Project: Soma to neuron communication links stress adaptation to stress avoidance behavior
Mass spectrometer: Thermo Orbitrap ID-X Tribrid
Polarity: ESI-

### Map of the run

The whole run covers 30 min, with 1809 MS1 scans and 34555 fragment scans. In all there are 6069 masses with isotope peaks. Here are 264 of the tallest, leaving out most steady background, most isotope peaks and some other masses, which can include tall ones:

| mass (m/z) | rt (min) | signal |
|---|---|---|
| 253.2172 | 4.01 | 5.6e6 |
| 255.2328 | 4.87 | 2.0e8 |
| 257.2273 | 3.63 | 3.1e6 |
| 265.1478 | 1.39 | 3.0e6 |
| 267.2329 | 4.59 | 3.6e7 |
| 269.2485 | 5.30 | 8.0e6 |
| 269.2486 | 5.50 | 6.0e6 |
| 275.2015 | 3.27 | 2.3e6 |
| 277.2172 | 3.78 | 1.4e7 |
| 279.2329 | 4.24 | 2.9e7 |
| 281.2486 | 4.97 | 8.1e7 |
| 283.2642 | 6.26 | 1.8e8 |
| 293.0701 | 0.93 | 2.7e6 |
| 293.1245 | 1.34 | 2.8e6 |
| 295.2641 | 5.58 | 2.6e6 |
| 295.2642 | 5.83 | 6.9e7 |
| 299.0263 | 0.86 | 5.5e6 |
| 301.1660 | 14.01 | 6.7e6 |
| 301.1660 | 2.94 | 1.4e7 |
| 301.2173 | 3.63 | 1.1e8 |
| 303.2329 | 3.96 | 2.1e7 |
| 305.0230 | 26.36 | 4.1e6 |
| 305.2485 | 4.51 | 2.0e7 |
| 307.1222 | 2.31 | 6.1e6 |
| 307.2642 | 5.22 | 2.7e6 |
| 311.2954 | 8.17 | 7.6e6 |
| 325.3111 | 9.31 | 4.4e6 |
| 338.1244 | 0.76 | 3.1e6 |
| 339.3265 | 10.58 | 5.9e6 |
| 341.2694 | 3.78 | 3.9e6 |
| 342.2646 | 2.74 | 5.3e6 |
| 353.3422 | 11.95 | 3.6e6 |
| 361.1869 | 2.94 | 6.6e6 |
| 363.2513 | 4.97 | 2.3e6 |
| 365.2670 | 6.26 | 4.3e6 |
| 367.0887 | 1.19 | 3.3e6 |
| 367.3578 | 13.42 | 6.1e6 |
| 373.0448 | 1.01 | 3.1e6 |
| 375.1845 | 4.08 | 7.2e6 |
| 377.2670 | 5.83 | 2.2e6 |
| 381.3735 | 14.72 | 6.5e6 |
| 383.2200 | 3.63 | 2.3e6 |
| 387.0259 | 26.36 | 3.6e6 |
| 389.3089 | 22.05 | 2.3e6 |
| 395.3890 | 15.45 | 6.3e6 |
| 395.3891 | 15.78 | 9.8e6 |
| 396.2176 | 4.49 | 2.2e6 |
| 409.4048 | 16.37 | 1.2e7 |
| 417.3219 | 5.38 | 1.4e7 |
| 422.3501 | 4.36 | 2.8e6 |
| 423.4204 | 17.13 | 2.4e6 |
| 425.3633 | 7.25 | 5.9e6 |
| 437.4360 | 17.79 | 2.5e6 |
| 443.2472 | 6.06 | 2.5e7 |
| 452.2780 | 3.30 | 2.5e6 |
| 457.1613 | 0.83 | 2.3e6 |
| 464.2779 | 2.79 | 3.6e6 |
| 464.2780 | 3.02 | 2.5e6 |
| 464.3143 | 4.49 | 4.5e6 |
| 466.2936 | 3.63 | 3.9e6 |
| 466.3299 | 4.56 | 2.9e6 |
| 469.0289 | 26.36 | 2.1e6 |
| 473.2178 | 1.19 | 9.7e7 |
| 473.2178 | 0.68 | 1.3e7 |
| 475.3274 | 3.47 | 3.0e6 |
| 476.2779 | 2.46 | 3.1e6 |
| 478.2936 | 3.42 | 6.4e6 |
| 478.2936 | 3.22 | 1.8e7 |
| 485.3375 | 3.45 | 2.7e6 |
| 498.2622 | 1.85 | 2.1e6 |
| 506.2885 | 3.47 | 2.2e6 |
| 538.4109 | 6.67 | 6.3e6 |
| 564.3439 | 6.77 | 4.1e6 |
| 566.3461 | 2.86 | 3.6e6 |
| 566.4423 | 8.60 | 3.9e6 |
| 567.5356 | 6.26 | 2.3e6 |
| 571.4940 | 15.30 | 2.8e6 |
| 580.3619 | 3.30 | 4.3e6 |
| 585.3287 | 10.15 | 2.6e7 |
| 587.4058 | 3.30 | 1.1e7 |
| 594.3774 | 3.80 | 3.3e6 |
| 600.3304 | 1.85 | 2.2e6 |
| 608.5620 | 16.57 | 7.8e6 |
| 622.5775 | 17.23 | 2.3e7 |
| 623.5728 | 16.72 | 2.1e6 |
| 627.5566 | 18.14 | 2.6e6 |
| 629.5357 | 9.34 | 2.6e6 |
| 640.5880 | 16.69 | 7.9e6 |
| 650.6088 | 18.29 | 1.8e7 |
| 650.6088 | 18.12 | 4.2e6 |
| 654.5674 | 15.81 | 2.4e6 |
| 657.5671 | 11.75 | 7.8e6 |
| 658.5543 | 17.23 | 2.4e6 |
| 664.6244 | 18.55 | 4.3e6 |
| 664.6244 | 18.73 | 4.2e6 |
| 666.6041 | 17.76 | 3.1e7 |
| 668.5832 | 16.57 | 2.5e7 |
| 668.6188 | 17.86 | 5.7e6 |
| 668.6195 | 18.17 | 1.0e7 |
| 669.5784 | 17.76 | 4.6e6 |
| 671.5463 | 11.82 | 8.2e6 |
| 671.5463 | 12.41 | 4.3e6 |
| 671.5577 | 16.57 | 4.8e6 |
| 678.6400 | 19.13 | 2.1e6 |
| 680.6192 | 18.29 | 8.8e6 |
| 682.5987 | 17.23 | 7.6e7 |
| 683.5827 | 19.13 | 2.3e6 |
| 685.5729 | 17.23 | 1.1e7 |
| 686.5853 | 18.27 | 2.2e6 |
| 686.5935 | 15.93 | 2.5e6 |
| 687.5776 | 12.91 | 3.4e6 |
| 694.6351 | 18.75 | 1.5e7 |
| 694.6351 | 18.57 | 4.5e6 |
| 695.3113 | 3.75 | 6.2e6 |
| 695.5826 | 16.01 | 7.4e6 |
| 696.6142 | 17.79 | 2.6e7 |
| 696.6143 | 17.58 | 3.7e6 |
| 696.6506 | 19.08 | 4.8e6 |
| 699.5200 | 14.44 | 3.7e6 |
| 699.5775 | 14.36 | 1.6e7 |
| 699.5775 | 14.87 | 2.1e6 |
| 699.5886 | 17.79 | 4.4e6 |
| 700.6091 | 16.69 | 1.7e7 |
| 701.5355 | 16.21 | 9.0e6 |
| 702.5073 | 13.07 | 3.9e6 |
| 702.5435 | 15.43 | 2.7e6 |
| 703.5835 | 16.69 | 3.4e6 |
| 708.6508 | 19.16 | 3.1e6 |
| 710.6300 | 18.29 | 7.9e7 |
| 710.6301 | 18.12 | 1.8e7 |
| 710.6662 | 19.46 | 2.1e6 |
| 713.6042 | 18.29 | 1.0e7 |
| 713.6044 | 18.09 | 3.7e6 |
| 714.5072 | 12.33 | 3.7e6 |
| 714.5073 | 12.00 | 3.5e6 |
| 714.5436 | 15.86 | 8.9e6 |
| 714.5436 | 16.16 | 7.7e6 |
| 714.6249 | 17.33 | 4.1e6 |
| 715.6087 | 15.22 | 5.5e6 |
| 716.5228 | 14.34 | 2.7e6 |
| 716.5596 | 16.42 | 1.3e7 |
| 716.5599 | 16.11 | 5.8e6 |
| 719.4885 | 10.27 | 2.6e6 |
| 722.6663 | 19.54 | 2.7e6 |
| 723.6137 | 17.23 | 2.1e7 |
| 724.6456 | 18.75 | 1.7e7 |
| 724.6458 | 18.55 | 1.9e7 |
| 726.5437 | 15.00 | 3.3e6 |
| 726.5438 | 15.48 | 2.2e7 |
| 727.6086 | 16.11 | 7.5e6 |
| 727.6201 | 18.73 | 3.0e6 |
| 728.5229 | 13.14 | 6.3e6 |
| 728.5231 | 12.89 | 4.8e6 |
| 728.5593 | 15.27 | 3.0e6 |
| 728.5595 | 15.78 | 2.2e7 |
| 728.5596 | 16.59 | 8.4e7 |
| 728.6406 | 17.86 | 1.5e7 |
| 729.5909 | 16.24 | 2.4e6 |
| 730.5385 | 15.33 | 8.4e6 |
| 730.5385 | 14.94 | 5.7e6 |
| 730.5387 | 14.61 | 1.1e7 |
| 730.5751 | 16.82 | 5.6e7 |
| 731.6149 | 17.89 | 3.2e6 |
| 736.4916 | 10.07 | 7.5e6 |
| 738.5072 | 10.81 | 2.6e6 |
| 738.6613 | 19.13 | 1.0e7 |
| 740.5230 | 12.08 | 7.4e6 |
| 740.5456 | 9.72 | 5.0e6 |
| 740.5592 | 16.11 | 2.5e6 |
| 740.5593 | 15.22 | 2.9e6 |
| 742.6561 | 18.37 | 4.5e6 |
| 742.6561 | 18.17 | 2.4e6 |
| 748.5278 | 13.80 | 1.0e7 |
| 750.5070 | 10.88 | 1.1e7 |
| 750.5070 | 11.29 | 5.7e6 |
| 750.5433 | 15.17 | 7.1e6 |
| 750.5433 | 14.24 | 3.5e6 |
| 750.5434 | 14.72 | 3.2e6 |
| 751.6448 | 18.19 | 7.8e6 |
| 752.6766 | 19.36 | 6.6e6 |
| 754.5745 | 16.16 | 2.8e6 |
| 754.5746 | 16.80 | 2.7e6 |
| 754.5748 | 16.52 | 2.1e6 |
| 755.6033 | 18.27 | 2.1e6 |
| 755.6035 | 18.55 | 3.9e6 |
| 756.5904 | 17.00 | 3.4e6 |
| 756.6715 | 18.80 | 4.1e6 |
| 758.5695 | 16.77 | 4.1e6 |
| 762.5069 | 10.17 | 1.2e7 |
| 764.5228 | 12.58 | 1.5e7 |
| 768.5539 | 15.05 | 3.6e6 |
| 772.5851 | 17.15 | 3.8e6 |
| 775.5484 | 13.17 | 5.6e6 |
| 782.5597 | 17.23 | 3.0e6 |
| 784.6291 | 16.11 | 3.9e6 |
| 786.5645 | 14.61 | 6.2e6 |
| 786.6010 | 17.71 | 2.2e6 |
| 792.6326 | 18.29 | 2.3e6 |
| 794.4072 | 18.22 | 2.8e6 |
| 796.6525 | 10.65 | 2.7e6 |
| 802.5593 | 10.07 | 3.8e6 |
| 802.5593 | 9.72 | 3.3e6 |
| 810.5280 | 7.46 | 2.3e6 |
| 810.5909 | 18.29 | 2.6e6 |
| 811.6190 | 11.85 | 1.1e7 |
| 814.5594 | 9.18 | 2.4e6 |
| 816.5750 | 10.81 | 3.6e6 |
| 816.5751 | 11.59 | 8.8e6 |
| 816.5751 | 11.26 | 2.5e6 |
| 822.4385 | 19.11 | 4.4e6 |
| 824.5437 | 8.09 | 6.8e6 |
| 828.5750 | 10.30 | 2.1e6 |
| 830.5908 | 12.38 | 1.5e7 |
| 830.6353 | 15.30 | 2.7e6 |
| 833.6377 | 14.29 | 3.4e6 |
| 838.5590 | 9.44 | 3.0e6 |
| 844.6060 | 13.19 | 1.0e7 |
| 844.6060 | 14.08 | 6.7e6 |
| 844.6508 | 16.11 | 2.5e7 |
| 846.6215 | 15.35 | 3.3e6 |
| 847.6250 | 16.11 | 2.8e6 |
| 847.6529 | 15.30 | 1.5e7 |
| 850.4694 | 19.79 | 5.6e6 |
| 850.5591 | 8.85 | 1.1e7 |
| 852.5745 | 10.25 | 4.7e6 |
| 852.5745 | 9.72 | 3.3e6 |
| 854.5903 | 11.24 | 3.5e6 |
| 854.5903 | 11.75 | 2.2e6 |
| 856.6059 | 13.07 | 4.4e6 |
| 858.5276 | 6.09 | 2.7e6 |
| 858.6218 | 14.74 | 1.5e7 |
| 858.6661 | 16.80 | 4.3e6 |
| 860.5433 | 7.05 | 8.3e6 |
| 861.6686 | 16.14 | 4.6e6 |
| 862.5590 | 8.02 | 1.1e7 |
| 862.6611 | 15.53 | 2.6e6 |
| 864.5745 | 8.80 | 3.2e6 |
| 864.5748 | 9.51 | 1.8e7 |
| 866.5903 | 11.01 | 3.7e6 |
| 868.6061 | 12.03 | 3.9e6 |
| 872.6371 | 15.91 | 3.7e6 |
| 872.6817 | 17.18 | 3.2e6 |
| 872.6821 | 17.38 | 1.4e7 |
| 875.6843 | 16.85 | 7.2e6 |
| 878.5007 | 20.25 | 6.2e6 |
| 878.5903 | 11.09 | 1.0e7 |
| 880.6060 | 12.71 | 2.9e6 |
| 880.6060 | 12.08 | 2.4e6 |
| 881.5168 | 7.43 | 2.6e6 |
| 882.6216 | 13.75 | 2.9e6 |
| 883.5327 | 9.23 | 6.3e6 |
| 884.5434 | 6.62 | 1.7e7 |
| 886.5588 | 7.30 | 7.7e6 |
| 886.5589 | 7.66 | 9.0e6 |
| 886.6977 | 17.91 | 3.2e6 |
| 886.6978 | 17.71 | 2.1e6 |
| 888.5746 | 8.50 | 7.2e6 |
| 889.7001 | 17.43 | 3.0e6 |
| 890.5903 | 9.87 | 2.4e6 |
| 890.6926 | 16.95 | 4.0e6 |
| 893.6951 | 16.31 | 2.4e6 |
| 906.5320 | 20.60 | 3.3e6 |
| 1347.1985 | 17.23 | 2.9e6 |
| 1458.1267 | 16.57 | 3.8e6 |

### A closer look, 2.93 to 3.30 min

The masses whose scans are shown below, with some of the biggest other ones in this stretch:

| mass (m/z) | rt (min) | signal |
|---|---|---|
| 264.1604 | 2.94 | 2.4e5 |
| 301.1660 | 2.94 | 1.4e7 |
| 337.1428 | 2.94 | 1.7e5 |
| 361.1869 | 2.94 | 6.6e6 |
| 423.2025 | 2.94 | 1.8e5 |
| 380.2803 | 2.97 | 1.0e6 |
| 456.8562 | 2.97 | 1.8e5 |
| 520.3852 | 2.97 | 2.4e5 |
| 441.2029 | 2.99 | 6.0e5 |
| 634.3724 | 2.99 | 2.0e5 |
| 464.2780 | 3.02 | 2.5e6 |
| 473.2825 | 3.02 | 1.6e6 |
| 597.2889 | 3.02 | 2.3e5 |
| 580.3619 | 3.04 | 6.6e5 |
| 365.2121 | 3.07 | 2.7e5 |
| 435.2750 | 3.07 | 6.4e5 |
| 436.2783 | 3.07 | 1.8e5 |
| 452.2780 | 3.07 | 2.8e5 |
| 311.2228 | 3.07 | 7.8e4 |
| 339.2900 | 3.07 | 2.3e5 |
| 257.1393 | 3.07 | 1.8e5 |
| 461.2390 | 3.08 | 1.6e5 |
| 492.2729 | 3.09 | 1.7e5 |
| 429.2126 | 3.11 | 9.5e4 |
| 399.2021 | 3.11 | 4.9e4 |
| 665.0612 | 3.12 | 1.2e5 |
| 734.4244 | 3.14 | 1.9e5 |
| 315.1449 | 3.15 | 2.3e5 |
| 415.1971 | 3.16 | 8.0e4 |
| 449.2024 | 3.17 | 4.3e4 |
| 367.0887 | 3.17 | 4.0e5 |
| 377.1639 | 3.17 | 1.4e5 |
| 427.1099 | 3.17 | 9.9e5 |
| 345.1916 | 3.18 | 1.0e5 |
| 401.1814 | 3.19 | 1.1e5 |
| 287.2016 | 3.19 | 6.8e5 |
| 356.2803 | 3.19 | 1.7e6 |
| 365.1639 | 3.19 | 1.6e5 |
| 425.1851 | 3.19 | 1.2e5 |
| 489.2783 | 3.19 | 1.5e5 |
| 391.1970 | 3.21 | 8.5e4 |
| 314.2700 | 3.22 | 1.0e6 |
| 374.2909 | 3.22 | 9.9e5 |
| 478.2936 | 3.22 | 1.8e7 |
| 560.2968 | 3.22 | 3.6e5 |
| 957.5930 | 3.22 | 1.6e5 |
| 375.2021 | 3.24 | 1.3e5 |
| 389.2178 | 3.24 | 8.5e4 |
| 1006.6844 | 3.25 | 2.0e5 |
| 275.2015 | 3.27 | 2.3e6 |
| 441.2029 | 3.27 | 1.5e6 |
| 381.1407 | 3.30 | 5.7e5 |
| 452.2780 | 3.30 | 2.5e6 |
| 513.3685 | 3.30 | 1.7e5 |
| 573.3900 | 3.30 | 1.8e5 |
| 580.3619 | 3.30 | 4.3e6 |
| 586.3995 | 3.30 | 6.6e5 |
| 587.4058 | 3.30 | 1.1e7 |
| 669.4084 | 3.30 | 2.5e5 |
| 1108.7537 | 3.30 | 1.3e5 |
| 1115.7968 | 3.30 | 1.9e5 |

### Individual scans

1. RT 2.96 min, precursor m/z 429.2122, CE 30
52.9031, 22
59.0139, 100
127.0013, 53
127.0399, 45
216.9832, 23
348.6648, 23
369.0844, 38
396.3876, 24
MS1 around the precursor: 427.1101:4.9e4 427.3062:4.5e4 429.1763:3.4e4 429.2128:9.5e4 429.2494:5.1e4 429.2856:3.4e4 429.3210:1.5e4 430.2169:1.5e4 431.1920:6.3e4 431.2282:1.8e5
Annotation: Tentative composition C21H33O9-. A better scan would help confirm this. Much of the strong signal is not assigned to this ion. The spectrum may be mixed.

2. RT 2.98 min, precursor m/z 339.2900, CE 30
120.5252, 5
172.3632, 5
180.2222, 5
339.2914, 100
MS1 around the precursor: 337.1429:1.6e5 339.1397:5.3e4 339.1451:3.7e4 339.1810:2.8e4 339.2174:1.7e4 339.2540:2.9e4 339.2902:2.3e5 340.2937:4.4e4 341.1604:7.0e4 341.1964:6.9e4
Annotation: Tentative composition C21H39O3-. A better scan would help confirm this.

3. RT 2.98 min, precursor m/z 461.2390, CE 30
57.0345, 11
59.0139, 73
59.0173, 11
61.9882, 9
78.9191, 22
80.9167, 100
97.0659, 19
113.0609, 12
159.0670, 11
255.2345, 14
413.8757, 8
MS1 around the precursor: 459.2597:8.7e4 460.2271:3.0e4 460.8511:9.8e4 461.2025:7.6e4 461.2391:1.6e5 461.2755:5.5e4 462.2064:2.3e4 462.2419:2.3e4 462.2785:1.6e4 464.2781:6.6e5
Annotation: Ion formula C22H37O10-; adduct and structure open. A better scan would help confirm this. The spectrum may be mixed.

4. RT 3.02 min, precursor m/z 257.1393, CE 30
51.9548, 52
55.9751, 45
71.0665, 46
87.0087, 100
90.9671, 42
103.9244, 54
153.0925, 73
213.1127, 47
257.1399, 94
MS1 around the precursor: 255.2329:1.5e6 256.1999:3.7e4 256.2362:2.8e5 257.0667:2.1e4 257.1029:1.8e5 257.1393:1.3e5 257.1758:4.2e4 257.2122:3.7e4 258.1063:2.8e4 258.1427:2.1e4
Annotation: Ion formula C13H21O5-; adduct and structure open. A better scan would help confirm this. The spectrum may be mixed.

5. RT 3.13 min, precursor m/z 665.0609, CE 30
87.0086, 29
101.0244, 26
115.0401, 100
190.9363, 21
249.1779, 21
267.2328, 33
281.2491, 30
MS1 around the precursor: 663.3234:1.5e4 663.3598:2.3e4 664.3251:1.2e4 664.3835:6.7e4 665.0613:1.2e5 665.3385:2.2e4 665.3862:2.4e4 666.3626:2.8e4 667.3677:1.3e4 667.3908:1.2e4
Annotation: No annotation. The spectrum may be mixed.

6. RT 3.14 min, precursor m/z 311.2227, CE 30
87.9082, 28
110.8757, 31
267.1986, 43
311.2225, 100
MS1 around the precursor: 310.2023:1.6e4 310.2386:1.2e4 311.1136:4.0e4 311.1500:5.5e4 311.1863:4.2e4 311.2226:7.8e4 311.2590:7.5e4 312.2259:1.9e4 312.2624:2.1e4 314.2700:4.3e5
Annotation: Tentative composition C18H31O4-. A better scan would help confirm this. The spectrum may be mixed.

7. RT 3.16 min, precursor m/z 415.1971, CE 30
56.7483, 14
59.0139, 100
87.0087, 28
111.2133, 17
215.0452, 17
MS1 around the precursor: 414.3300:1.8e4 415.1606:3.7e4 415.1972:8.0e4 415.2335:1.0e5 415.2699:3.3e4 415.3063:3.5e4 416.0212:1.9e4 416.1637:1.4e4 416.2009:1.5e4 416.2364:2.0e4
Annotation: Ion formula C20H31O9-; adduct and structure open. A better scan would help confirm this. Estimated probability 0.94. The spectrum may be mixed.
Peak assignments:
  59.0139 C2H3O2-
  87.0087 C3H3O3-

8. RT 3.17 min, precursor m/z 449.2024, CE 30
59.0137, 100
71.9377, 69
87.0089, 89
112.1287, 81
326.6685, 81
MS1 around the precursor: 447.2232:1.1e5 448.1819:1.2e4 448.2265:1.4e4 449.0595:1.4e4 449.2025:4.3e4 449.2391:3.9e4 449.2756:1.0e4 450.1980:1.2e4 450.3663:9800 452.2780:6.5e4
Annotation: Ion formula C20H33O11-; adduct and structure open. Another ion of the same compound would help confirm this. The spectrum may be mixed.

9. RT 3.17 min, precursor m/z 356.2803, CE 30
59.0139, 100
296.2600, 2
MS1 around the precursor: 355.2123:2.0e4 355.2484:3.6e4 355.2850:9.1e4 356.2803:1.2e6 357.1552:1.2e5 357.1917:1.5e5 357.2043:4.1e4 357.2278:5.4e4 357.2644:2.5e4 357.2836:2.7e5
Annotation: Tentative composition C20H38NO4-. Estimated probability 0.73.
Peak assignments:
  59.0139 C2H3O2-

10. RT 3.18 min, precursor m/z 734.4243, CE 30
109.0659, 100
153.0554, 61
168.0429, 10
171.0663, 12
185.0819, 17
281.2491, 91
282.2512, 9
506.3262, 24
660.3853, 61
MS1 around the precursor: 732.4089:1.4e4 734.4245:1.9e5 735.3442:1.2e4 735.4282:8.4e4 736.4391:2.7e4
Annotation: Ion formula C36H65NO12P-; adduct and structure open. Estimated probability 0.97.
Peak assignments:
  109.0659 C7H9O-
  153.0554 C8H9O3-
  168.0429 C4H11NO4P-
  171.0663 C8H11O4-
  185.0819 C9H13O4-
  281.2491 C18H33O2-
  506.3262 C25H49NO7P-

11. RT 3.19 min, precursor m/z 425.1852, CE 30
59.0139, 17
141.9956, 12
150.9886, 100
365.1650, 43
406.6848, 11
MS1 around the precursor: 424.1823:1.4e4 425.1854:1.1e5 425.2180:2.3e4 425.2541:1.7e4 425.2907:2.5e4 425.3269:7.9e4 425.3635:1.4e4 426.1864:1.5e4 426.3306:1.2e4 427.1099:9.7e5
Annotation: Precursor loses C2H4O2 to 365.1650. Tentative formulas, best first: C18H35O7P2-, score 0.46. The spectrum may be mixed.

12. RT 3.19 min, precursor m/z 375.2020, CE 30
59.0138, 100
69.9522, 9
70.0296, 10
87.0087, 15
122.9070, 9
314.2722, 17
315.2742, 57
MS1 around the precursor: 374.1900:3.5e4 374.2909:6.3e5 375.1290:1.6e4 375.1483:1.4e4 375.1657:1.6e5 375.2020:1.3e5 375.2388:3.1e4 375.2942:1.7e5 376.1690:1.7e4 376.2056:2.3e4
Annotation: Ion formula C18H31O8-; adduct and structure open. A better scan would help confirm this. Estimated probability 0.95. The spectrum may be mixed.
Peak assignments:
  59.0138 C2H3O2-
  87.0087 C3H3O3-

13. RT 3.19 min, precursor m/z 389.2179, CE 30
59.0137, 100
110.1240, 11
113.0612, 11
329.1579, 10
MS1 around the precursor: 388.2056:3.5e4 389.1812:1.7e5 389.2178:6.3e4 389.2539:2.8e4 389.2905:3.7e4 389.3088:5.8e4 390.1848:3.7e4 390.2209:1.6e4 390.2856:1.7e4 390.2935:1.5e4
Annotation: Ion formula C19H33O8-; adduct and structure open. Estimated probability 0.98.
Peak assignments:
  59.0137 C2H3O2-
  113.0612 C6H9O2-

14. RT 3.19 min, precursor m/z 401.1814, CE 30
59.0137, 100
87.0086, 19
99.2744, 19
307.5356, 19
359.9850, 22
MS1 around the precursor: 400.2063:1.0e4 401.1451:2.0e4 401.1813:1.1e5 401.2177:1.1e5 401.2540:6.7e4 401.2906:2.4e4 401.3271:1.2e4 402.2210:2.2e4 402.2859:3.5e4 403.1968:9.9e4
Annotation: Tentative composition C19H29O9-. Estimated probability 0.84. The spectrum may be mixed.
Peak assignments:
  59.0137 C2H3O2-
  87.0086 C3H3O3-

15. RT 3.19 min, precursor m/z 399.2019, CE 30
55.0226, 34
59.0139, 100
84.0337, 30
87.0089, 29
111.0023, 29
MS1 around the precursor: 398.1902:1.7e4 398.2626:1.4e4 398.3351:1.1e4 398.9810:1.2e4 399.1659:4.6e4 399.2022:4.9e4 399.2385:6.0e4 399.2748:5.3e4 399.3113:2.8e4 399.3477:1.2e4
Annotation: Ion formula C20H31O8-; adduct and structure open. Estimated probability 0.92.
Peak assignments:
  59.0139 C2H3O2-
  87.0089 C3H3O3-

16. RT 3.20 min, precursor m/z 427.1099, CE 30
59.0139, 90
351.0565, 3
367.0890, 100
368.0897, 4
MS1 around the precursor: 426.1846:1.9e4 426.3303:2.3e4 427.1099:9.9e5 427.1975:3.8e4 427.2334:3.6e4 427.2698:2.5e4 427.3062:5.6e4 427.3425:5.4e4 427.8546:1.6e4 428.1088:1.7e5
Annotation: Precursor loses C2H4O2 to 367.0890. Tentative formulas, best first: C26H20O4P-, score 0.69; C15H23O14-, score 0.29. If right, neutral C26H21O4P, [M-H]-.

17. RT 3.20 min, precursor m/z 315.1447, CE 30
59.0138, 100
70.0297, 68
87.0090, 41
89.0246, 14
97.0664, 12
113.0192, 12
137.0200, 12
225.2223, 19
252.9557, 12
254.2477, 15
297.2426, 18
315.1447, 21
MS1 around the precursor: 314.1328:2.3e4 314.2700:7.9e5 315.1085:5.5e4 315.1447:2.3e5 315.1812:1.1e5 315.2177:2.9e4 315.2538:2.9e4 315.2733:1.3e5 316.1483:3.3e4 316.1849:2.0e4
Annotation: Tentative composition C15H23O7-. A better scan would help confirm this. Estimated probability 0.84. The spectrum may be mixed.
Peak assignments:
  59.0138 C2H3O2-
  87.0090 C3H3O3-
  89.0246 C3H5O3-
  97.0664 C6H9O-
  315.1447 C15H23O7- precursor

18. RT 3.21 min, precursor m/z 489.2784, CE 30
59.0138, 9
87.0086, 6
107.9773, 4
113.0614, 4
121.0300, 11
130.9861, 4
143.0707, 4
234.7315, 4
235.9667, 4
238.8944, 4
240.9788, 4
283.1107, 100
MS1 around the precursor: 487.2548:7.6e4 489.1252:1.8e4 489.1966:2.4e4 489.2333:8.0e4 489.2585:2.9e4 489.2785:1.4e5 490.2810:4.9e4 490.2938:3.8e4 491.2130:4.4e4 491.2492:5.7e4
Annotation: No annotation. The spectrum may be mixed.

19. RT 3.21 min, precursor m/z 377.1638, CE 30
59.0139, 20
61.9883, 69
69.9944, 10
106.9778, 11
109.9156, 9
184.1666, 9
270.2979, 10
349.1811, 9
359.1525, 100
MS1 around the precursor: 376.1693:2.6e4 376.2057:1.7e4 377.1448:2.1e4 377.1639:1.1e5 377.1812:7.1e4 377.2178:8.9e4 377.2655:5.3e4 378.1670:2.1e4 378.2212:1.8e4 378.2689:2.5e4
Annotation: Tentative composition C17H27O9-. The selected precursor is its M+2 isotope peak. The spectrum may be mixed.

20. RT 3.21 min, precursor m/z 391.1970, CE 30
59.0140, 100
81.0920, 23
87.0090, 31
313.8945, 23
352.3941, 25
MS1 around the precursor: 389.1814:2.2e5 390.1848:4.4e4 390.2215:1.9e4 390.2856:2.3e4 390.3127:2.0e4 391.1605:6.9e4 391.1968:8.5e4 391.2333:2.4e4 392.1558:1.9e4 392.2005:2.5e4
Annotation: Tentative composition C18H31O9-. Estimated probability 0.89. The spectrum may be mixed.
Peak assignments:
  59.0140 C2H3O2-
  87.0090 C3H3O3-

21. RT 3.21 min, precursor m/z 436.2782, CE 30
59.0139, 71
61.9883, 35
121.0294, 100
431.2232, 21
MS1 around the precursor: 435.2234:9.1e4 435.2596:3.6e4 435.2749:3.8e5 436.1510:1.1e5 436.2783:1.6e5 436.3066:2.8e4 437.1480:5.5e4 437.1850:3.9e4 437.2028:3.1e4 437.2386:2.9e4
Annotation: Ion formula C25H39O6-; adduct and structure open. The selected precursor is its M+1 isotope peak. Estimated probability 0.93.

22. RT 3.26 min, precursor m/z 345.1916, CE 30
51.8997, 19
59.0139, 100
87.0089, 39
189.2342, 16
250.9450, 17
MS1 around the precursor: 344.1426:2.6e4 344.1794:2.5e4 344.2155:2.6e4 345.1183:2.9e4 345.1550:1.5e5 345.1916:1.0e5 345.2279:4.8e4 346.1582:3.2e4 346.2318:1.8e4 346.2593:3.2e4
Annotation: Tentative composition C17H29O7-. Estimated probability 0.86. The spectrum may be mixed.
Peak assignments:
  59.0139 C2H3O2-
  87.0089 C3H3O3-

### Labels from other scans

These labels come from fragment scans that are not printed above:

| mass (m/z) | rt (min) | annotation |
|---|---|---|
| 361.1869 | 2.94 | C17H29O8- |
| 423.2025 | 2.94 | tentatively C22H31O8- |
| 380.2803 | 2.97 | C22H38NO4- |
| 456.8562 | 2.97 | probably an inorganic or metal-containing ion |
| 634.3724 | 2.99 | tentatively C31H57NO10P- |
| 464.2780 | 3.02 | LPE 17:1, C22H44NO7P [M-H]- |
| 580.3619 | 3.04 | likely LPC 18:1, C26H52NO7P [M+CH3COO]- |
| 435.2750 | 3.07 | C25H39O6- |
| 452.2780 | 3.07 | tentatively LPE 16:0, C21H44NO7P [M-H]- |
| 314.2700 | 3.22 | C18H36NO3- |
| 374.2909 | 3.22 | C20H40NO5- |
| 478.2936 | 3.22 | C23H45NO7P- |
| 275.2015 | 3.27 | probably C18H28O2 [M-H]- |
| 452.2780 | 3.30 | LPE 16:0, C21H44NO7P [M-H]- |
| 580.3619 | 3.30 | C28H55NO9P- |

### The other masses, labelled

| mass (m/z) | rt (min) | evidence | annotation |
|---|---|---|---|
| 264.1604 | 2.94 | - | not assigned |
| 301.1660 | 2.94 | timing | probably [M-H]- of the molecule that gives 361.1869 (C15H26O6) |
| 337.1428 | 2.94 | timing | probably [M+Cl]- of the molecule that gives 361.1869 (C15H26O6) |
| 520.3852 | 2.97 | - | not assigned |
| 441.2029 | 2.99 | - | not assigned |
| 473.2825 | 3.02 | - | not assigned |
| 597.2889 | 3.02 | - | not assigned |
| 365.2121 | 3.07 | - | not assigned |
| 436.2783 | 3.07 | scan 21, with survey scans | probably an isotope peak of 435.2750 |
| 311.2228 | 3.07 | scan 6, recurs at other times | tentatively C18H31O4- (the spectrum may be mixed) (perhaps background, or a peak's tail) |
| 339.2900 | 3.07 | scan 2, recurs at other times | tentatively C21H39O3- (perhaps background, or a peak's tail) |
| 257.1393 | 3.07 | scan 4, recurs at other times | probably C13H21O5- (the spectrum may be mixed) (perhaps background, or a peak's tail) |
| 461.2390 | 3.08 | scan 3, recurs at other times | probably C22H37O10- (the spectrum may be mixed) (perhaps background, or a peak's tail) |
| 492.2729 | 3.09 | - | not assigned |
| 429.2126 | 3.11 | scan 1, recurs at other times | tentatively C21H33O9- (the spectrum may be mixed) (perhaps background, or a peak's tail) |
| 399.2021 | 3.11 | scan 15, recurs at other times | C20H31O8- (perhaps background, or a peak's tail) |
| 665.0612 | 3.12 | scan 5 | not assigned |
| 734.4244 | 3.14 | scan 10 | C36H65NO12P- |
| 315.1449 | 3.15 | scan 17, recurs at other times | tentatively C15H23O7- (the spectrum may be mixed) (perhaps background, or a peak's tail) |
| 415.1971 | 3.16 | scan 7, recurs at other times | probably C20H31O9- (the spectrum may be mixed) (perhaps background, or a peak's tail) |
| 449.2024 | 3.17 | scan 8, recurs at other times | probably C20H33O11- (the spectrum may be mixed) (perhaps background, or a peak's tail) |
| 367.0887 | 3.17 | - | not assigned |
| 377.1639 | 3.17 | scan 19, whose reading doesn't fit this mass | not assigned |
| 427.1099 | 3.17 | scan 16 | not assigned |
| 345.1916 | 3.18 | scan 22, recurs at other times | tentatively C17H29O7- (the spectrum may be mixed) (perhaps background, or a peak's tail) |
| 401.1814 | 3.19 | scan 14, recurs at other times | tentatively C19H29O9- (the spectrum may be mixed) (perhaps background, or a peak's tail) |
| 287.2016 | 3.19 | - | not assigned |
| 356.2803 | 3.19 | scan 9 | tentatively C20H38NO4- |
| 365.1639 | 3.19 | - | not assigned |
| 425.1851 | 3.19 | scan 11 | not assigned |
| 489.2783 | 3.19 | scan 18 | not assigned |
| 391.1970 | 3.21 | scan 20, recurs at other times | tentatively C18H31O9- (the spectrum may be mixed) (perhaps background, or a peak's tail) |
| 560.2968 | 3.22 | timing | probably [M-H+CH3COONa]- of the molecule that gives 478.2936 (C23H46NO7P) |
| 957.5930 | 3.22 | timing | probably [2M-H]- of the molecule that gives 478.2936 (C23H46NO7P) |
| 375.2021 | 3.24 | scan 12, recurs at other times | probably C18H31O8- (the spectrum may be mixed) (perhaps background, or a peak's tail) |
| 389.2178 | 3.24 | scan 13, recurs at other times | C19H33O8- (perhaps background, or a peak's tail) |
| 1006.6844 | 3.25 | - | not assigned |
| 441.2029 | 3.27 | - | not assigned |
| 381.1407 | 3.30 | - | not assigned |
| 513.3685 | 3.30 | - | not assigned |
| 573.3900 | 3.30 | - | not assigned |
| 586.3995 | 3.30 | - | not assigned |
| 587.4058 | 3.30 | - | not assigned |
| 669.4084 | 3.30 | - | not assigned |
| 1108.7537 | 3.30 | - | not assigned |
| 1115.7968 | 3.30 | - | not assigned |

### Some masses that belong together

- At 2.94 min, 3 masses probably come from one molecule, C15H26O6: 361.1869 [M+CH3COO]-, 301.1660 [M-H]- and 337.1428 [M+Cl]-.
- At 3.22 min, 3 masses probably come from one molecule, C23H46NO7P: 478.2936 [M-H]-, 560.2968 [M-H+CH3COONa]- and 957.5930 [2M-H]-.